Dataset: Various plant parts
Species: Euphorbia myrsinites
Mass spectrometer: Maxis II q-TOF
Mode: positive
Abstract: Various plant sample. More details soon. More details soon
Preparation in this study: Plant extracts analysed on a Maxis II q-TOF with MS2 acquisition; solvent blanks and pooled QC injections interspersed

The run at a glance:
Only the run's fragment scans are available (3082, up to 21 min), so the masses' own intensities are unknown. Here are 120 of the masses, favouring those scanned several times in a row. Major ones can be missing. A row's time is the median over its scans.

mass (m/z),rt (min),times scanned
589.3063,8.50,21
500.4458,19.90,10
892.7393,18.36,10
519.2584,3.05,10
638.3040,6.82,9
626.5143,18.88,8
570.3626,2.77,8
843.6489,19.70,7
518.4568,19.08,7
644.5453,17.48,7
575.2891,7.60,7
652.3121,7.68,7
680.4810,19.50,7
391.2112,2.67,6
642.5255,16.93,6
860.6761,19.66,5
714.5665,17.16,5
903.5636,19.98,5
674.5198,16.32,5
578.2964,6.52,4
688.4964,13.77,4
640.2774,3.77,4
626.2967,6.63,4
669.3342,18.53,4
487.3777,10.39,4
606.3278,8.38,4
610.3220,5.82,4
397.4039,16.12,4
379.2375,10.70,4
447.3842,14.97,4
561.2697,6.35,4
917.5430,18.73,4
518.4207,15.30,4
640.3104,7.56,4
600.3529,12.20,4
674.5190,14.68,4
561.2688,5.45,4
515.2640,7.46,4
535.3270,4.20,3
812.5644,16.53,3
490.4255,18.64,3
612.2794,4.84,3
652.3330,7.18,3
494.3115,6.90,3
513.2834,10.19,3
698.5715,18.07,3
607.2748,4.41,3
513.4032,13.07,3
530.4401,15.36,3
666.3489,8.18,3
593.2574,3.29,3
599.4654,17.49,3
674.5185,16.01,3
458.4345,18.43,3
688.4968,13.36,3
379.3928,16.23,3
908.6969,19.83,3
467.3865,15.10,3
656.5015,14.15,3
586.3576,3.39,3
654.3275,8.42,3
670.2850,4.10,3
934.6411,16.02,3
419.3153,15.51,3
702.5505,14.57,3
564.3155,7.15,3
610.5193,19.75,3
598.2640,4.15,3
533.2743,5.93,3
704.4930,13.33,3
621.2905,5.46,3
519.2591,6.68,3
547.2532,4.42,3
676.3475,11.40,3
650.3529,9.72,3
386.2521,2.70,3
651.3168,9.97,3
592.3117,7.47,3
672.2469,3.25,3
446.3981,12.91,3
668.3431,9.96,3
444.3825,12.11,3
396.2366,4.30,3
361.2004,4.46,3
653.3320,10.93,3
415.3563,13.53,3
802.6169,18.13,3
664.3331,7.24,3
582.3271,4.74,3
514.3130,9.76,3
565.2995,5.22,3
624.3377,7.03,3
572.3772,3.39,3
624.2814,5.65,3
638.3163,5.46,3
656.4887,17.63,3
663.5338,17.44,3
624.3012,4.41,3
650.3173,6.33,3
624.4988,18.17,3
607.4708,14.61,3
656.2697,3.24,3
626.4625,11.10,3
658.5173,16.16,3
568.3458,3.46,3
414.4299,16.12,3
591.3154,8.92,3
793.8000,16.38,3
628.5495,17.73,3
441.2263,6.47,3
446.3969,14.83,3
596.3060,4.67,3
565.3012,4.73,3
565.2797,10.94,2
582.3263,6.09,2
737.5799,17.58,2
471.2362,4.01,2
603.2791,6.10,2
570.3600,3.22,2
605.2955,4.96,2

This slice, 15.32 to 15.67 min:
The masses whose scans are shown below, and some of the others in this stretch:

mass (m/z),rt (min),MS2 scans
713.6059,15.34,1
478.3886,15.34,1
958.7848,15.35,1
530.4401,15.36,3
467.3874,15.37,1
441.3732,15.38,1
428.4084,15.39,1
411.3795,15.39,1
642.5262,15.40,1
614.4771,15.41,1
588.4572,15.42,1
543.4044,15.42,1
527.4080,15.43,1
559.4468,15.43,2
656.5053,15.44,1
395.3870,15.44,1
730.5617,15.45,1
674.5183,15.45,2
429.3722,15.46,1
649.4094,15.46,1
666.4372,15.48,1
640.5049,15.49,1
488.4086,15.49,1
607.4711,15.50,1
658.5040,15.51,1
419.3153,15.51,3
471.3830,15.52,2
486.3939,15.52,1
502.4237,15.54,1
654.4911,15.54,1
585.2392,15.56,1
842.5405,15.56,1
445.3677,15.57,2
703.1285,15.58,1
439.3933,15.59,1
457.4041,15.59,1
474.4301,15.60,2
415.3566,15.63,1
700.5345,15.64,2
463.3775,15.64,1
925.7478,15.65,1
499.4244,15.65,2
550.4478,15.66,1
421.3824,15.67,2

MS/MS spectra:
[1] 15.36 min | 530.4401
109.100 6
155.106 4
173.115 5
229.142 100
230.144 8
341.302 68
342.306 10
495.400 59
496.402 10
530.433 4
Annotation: Composition C30H60NO6+; not identified further. Estimated probability 1.00. Class: Glycerolipids.
Annotated peaks: m/z 495.400 C30H55O5+ (H2O + NH3 lost); m/z 341.302 C21H41O3+; m/z 229.142 C12H21O4+; m/z 173.115 C9H17O3+; m/z 155.106 C9H15O2+; m/z 109.100 C8H13+

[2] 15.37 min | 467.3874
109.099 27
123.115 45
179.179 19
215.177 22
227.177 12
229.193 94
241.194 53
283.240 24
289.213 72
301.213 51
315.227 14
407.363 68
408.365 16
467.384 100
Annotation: Composition C32H51O2+; not identified further. Estimated probability 0.98.
Annotated peaks: m/z 467.384 C32H51O2+ (precursor); m/z 407.363 C30H47+ (C2H4O2 lost); m/z 301.213 C20H29O2+; m/z 283.240 C21H31+; m/z 241.194 C18H25+; m/z 229.193 C17H25+; m/z 227.177 C17H23+; m/z 215.177 C16H23+; m/z 179.179 C13H23+

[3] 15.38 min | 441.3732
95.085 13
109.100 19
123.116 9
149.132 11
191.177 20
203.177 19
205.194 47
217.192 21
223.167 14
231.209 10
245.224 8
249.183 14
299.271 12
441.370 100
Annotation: Composition C30H49O2+; not identified further. Estimated probability 1.00.
Annotated peaks: m/z 441.370 C30H49O2+ (precursor); m/z 299.271 C22H35+; m/z 249.183 C16H25O2+; m/z 245.224 C18H29+; m/z 231.209 C17H27+; m/z 205.194 C15H25+; m/z 123.116 C9H15+; m/z 109.100 C8H13+; m/z 95.085 C7H11+

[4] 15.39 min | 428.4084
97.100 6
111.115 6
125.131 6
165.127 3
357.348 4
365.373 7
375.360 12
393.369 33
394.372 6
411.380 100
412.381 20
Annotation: Composition C26H54NO3+; not identified further. Estimated probability 0.98.
Annotated peaks: m/z 411.380 C26H51O3+ (NH3 lost); m/z 393.369 C26H49O2+ (H2O + NH3 lost); m/z 375.360 C26H47O+ (2 H2O + NH3 lost); m/z 125.131 C9H17+; m/z 97.100 C7H13+

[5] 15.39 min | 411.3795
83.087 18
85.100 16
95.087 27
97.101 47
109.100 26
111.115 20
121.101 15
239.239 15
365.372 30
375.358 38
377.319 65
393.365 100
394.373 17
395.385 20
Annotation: Mass differences fit 2 H2O to 375.358, CH2O2 to 365.372. Low-mass fragments fit 109.100 C8H13+, 97.101 C7H13+, 85.100 C6H13+. Formula: undetermined. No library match.

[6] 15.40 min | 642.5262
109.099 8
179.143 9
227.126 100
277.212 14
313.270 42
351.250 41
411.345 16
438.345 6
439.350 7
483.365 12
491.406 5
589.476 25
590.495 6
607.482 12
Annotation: Ion formula probably C37H72NO7+.
Annotated peaks: m/z 590.495 C33H68NO7+ (C4H4 lost); m/z 589.476 C37H65O5+ (2 H2O + NH3 lost); m/z 483.365 C28H51O6+; m/z 411.345 C25H47O4+; m/z 351.250 C21H35O4+; m/z 227.126 C12H19O4+; m/z 179.143 C12H19O+

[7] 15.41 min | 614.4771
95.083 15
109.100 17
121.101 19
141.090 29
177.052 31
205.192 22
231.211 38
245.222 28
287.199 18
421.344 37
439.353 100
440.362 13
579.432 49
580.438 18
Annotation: Ion formula probably C38H64NO5+. Estimated probability 0.79.
Annotated peaks: m/z 440.362 C30H48O2+•; m/z 439.353 C30H47O2+; m/z 421.344 C30H45O+; m/z 287.199 C19H27O2+; m/z 141.090 C8H13O2+; m/z 109.100 C8H13+
Possible structures (probability): C=C(C)C1CCC2(C=O)CCC3(C)C(CCC4C5(C)CCC(OC(=O)CC(C)(C)CC(=O)OC)C(C)(C)C5CCC43C)C12 as [M+NH4]+ (0.04); C=C(COCC)C1CCC2(C(=O)NC(CC(C)C)C(=O)O)CCC3(C)C(CCC4C5(C)CCC(O)C(C)(C)C5CCC43C)C12 as [M+H]+ (0.04); C=C(C)C1CCC2(C(=O)O)CCC3(C)C(CCC4C5(C)CCC(OC(=O)CC(C)(C)CC(C)=O)C(C)(C)C5CCC43C)C12 as [M+NH4]+ (0.03); something else (0.89)

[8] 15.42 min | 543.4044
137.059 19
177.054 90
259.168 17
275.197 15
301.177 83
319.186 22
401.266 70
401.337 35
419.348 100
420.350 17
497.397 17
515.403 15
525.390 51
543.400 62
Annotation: Likely formula C34H54O5 ([M+H]+, ion C34H55O5+). Estimated probability 0.82.
Annotated peaks: m/z 543.400 C34H55O5+ (precursor); m/z 525.390 C34H53O4+ (H2O lost); m/z 497.397 C33H53O3+ (CH2O2 lost); m/z 419.348 C27H47O3+; m/z 401.337 C27H45O2+; m/z 401.266 C25H37O4+; m/z 301.177 C19H25O3+; m/z 259.168 C17H23O2+; m/z 177.054 C10H9O3+; m/z 137.059 C8H9O2+

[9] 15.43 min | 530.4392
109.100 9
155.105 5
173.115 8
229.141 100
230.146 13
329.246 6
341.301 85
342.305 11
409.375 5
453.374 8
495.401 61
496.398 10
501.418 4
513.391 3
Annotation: Ion formula probably C30H60NO6+. This scan alone may not settle the call. Estimated probability 0.74.
Annotated peaks: m/z 496.398 C29H54NO5+; m/z 495.401 C30H55O5+ (H2O + NH3 lost); m/z 341.301 C21H41O3+; m/z 109.100 C8H13+

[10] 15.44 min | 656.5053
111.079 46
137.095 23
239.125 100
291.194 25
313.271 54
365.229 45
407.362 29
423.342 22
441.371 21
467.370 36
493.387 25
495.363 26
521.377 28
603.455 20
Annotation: Ion formula probably C37H70NO8+. This scan alone may not settle the call. Estimated probability 0.80.
Annotated peaks: m/z 495.363 C29H51O6+; m/z 493.387 C30H53O5+; m/z 467.370 C28H51O5+; m/z 313.271 C19H37O3+; m/z 291.194 C18H27O3+; m/z 239.125 C13H19O4+; m/z 137.095 C9H13O+; m/z 111.079 C7H11O+

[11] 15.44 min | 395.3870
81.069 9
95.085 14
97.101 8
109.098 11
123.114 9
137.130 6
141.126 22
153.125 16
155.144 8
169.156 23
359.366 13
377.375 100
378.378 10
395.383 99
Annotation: Mass differences fit H2O to 377.375, 2 H2O to 359.366. Tentative formulas, best first: C26H51O2+, score 0.92. If right, neutral C26H50O2, [M+H]+. Assuming C26H51O2+: fragment formulas: 377.375 C26H49O+, 359.366 C26H47+, 141.126 C9H17O+, 97.101 C7H13+, 95.085 C7H11+, 81.069 C6H9+. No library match.

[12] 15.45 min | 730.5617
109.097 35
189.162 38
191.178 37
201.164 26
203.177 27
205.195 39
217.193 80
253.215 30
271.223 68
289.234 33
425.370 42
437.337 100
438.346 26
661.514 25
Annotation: Formula: undetermined. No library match.

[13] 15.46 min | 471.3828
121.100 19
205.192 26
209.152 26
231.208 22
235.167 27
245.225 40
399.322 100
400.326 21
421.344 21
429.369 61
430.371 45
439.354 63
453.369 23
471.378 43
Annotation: Ion formula probably C31H51O3+. Estimated probability 0.81. Class: Prenol lipids.
Annotated peaks: m/z 471.378 C31H51O3+ (precursor); m/z 453.369 C31H49O2+ (H2O lost); m/z 439.354 C30H47O2+ (CH4O lost); m/z 429.369 C29H49O2+ (C2H2O lost); m/z 421.344 C30H45O+; m/z 399.322 C27H43O2+ (C4H8O lost); m/z 245.225 C18H29+; m/z 235.167 C15H23O2+; m/z 209.152 C13H21O2+

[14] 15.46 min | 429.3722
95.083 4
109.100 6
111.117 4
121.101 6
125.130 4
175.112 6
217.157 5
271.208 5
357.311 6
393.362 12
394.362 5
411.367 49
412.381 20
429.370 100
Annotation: Ion formula probably C29H49O2+.

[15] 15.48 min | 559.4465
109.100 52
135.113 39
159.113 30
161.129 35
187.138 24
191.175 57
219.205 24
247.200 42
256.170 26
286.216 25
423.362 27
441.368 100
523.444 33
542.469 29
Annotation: Low-mass fragments fit 109.100 C8H13+. Tentative formulas, best first: C34H59N2O4+, score 0.38. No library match.

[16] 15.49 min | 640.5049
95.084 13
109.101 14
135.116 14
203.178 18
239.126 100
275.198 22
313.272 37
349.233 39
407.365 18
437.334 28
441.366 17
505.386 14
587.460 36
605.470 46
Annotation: Low-mass fragments fit 135.116 C10H15+, 109.101 C8H13+, 95.084 C7H11+. Formula: undetermined. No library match.

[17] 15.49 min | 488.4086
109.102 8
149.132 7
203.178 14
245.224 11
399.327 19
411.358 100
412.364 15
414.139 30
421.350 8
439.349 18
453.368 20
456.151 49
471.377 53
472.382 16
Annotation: Ion formula probably C31H54NO3+.

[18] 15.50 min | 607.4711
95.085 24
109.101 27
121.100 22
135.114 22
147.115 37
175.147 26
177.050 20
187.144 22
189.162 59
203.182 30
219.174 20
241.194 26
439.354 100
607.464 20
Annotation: Ion formula probably C40H63O4+. Estimated probability 0.81.
Annotated peaks: m/z 607.464 C40H63O4+ (precursor); m/z 439.354 C30H47O2+; m/z 241.194 C18H25+; m/z 219.174 C15H23O+; m/z 189.162 C14H21+; m/z 175.147 C13H19+; m/z 109.101 C8H13+; m/z 95.085 C7H11+

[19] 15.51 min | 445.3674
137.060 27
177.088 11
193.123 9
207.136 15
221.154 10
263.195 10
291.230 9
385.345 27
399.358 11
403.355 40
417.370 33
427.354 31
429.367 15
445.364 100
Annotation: Composition C29H49O3+; not identified further. Estimated probability 0.97. Class: Prenol lipids.
Annotated peaks: m/z 445.364 C29H49O3+ (precursor); m/z 427.354 C29H47O2+ (H2O lost); m/z 417.370 C28H49O2+ (CO lost); m/z 403.355 C27H47O2+ (C2H2O lost); m/z 399.358 C28H47O+ (CH2O2 lost); m/z 385.345 C27H45O+ (C2H4O2 lost); m/z 291.230 C19H31O2+; m/z 221.154 C14H21O2+; m/z 207.136 C13H19O2+; m/z 137.060 C8H9O2+
Possible structures for C29H48O3 [M+H]+ (probability): CC(=O)Oc1cc(C)c2c(c1)CCC(C)(CCCC(C)CCCC(C)CCCC(C)C)O2 (0.17); CC(=CCC1=C(C)C(=O)C2(C)OC2(C)C1=O)CCCC(C)CCCC(C)CCCC(C)C (0.05); Cc1c(C)c2c(c(C)c1O)CC(=O)C(C)(CCCC(C)CCCC(C)CCCC(C)C)O2 (0.03); something else (0.75)

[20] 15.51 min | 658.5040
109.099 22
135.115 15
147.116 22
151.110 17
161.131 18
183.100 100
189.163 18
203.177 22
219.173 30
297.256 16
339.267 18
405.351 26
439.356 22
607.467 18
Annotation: Likely formula C40H64O6 ([M+NH4]+, ion C40H68NO6+). This scan alone may not settle the call. Estimated probability 0.84.
Annotated peaks: m/z 439.356 C30H47O2+; m/z 405.351 C30H45+; m/z 339.267 C24H35O+; m/z 297.256 C22H33+; m/z 219.173 C15H23O+; m/z 203.177 C15H23+; m/z 189.163 C14H21+; m/z 183.100 C10H15O3+; m/z 151.110 C10H15O+; m/z 147.116 C11H15+

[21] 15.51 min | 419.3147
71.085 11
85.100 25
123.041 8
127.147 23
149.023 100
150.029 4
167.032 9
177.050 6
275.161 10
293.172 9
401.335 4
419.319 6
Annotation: [M+H]+ of C26H42O4; a weak lead is Diisononyl phthalate, CC(C)CCCCCCOC(=O)c1ccccc1C(=O)OCCCCCCC(C)C or something close to it. Estimated probability 0.55. Class: Benzene and substituted derivatives.
Annotated peaks: m/z 293.172 C17H25O4+; m/z 275.161 C17H23O3+; m/z 167.032 C8H7O4+; m/z 149.023 C8H5O3+; m/z 127.147 C9H19+; m/z 85.100 C6H13+; m/z 71.085 C5H11+

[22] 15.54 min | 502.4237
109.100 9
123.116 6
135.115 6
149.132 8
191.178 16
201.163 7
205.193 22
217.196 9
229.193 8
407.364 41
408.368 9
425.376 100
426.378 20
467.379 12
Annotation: Likely formula C32H52O3 ([M+NH4]+, ion C32H56NO3+). Estimated probability 0.97.
Annotated peaks: m/z 425.376 C30H49O+ (C2H7NO2 lost); m/z 407.364 C30H47+; m/z 229.193 C17H25+; m/z 201.163 C15H21+; m/z 191.178 C14H23+; m/z 135.115 C10H15+; m/z 123.116 C9H15+; m/z 109.100 C8H13+

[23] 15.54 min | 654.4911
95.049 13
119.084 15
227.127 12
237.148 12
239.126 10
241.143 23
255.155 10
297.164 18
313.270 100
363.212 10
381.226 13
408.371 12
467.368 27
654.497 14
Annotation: Low-mass fragments fit 119.084 C9H11+. Formula: undetermined. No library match.

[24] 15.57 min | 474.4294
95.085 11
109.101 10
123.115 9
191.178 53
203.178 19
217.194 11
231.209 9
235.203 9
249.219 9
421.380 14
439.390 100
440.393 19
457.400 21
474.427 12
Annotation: Composition C31H56NO2+; not identified further. Estimated probability 1.00.
Annotated peaks: m/z 474.427 C31H56NO2+ (precursor); m/z 457.400 C31H53O2+ (NH3 lost); m/z 439.390 C31H51O+ (H2O + NH3 lost); m/z 421.380 C31H49+ (2 H2O + NH3 lost); m/z 249.219 C17H29O+; m/z 235.203 C16H27O+; m/z 231.209 C17H27+; m/z 217.194 C16H25+; m/z 203.178 C15H23+; m/z 191.178 C14H23+; m/z 109.101 C8H13+; m/z 95.085 C7H11+

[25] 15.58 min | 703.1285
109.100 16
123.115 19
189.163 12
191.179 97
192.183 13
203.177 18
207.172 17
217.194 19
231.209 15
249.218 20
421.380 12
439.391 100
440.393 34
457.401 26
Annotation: Low-mass fragments fit 109.100 C8H13+. Formula: undetermined. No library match.

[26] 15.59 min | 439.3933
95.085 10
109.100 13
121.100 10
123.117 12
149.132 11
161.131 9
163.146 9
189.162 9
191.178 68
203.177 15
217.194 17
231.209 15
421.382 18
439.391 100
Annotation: Composition C31H51O+; not identified further. Estimated probability 1.00. Class: Prenol lipids.
Annotated peaks: m/z 439.391 C31H51O+ (precursor); m/z 421.382 C31H49+ (H2O lost); m/z 231.209 C17H27+; m/z 217.194 C16H25+; m/z 191.178 C14H23+; m/z 189.162 C14H21+; m/z 123.117 C9H15+; m/z 109.100 C8H13+; m/z 95.085 C7H11+

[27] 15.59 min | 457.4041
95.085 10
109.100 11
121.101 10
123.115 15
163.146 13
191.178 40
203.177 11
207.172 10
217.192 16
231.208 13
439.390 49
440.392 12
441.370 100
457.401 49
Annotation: Composition C31H53O2+; not identified further. Estimated probability 0.99. Class: Prenol lipids.
Annotated peaks: m/z 457.401 C31H53O2+ (precursor); m/z 441.370 C30H49O2+ (CH4 lost); m/z 439.390 C31H51O+ (H2O lost); m/z 231.208 C17H27+; m/z 207.172 C14H23O+; m/z 191.178 C14H23+; m/z 109.100 C8H13+; m/z 95.085 C7H11+

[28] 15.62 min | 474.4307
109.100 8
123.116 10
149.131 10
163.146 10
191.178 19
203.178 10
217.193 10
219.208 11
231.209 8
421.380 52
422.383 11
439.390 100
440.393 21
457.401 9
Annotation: Likely formula C31H52O2 ([M+NH4]+, ion C31H56NO2+). Estimated probability 0.99.
Annotated peaks: m/z 457.401 C31H53O2+ (NH3 lost); m/z 439.390 C31H51O+ (H2O + NH3 lost); m/z 421.380 C31H49+ (2 H2O + NH3 lost); m/z 231.209 C17H27+; m/z 217.193 C16H25+; m/z 203.178 C15H23+; m/z 191.178 C14H23+; m/z 163.146 C12H19+; m/z 123.116 C9H15+; m/z 109.100 C8H13+

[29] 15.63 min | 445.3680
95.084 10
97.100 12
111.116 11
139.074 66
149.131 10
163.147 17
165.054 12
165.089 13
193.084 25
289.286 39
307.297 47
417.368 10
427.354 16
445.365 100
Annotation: Composition C29H49O3+; not identified further. Estimated probability 0.91.
Annotated peaks: m/z 445.365 C29H49O3+ (precursor); m/z 427.354 C29H47O2+ (H2O lost); m/z 307.297 C21H39O+; m/z 289.286 C21H37+; m/z 193.084 C11H13O3+; m/z 165.054 C9H9O3+; m/z 163.147 C12H19+; m/z 139.074 C8H11O2+; m/z 111.116 C8H15+; m/z 97.100 C7H13+; m/z 95.084 C7H11+

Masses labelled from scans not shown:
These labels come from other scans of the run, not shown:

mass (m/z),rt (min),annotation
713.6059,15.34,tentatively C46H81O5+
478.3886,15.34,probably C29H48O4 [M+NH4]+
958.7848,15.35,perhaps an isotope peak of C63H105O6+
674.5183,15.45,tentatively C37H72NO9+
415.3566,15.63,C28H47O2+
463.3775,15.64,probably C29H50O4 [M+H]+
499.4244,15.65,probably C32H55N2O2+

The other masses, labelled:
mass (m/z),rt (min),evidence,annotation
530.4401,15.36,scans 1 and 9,C30H60NO6+
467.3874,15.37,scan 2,C32H51O2+
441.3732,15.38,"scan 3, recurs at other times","C30H49O2+ (perhaps background, or a peak's tail)"
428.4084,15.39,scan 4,C26H54NO3+
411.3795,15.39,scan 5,unassigned
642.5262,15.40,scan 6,tentatively C37H72NO7+
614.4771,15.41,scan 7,tentatively C38H64NO5+
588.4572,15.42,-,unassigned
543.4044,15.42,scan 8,probably C34H54O5 [M+H]+
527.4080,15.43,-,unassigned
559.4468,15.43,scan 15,unassigned
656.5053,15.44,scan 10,tentatively C37H70NO8+
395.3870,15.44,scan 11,unassigned
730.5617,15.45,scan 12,unassigned
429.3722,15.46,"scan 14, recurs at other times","tentatively C29H49O2+ (perhaps background, or a peak's tail)"
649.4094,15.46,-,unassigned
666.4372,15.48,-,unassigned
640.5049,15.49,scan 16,unassigned
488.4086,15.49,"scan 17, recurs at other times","tentatively C31H54NO3+ (perhaps background, or a peak's tail)"
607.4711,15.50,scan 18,tentatively C40H63O4+
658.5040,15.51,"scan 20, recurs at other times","probably C40H64O6 [M+NH4]+ (perhaps background, or a peak's tail)"
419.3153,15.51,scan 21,"tentatively Diisononyl phthalate or an isomer, C26H42O4 [M+H]+, usually a lab contaminant"
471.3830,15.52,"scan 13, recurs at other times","tentatively C31H51O3+ (perhaps background, or a peak's tail)"
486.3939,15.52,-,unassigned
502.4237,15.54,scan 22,probably C32H52O3 [M+NH4]+
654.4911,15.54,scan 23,unassigned
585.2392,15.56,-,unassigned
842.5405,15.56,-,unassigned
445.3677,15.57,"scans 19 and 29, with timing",probably [M+H-H2O]+ of the molecule that gives 463.3775 (C29H50O4)
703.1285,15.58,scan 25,unassigned
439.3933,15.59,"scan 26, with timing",probably [M+H-H2O]+ of the molecule that gives 474.4301 (C31H52O2)
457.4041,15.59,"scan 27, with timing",probably [M+H]+ of the molecule that gives 474.4301 (C31H52O2)
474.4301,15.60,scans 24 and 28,probably C31H52O2 [M+NH4]+
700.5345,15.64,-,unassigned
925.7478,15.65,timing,probably [2M+H]+ of the molecule that gives 463.3775 (C29H50O4)
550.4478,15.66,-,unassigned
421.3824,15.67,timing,probably [M+H-2H2O]+ of the molecule that gives 474.4301 (C31H52O2)

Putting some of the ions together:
- At 15.60 min, 4 masses probably come from one molecule, C31H52O2: 474.4301 [M+NH4]+, 457.4041 [M+H]+, 439.3933 [M+H-H2O]+ and 421.3824 [M+H-2H2O]+.
- At 15.64 min, 3 masses probably come from one molecule, C29H50O4: 463.3775 [M+H]+, 445.3677 [M+H-H2O]+ and 925.7478 [2M+H]+.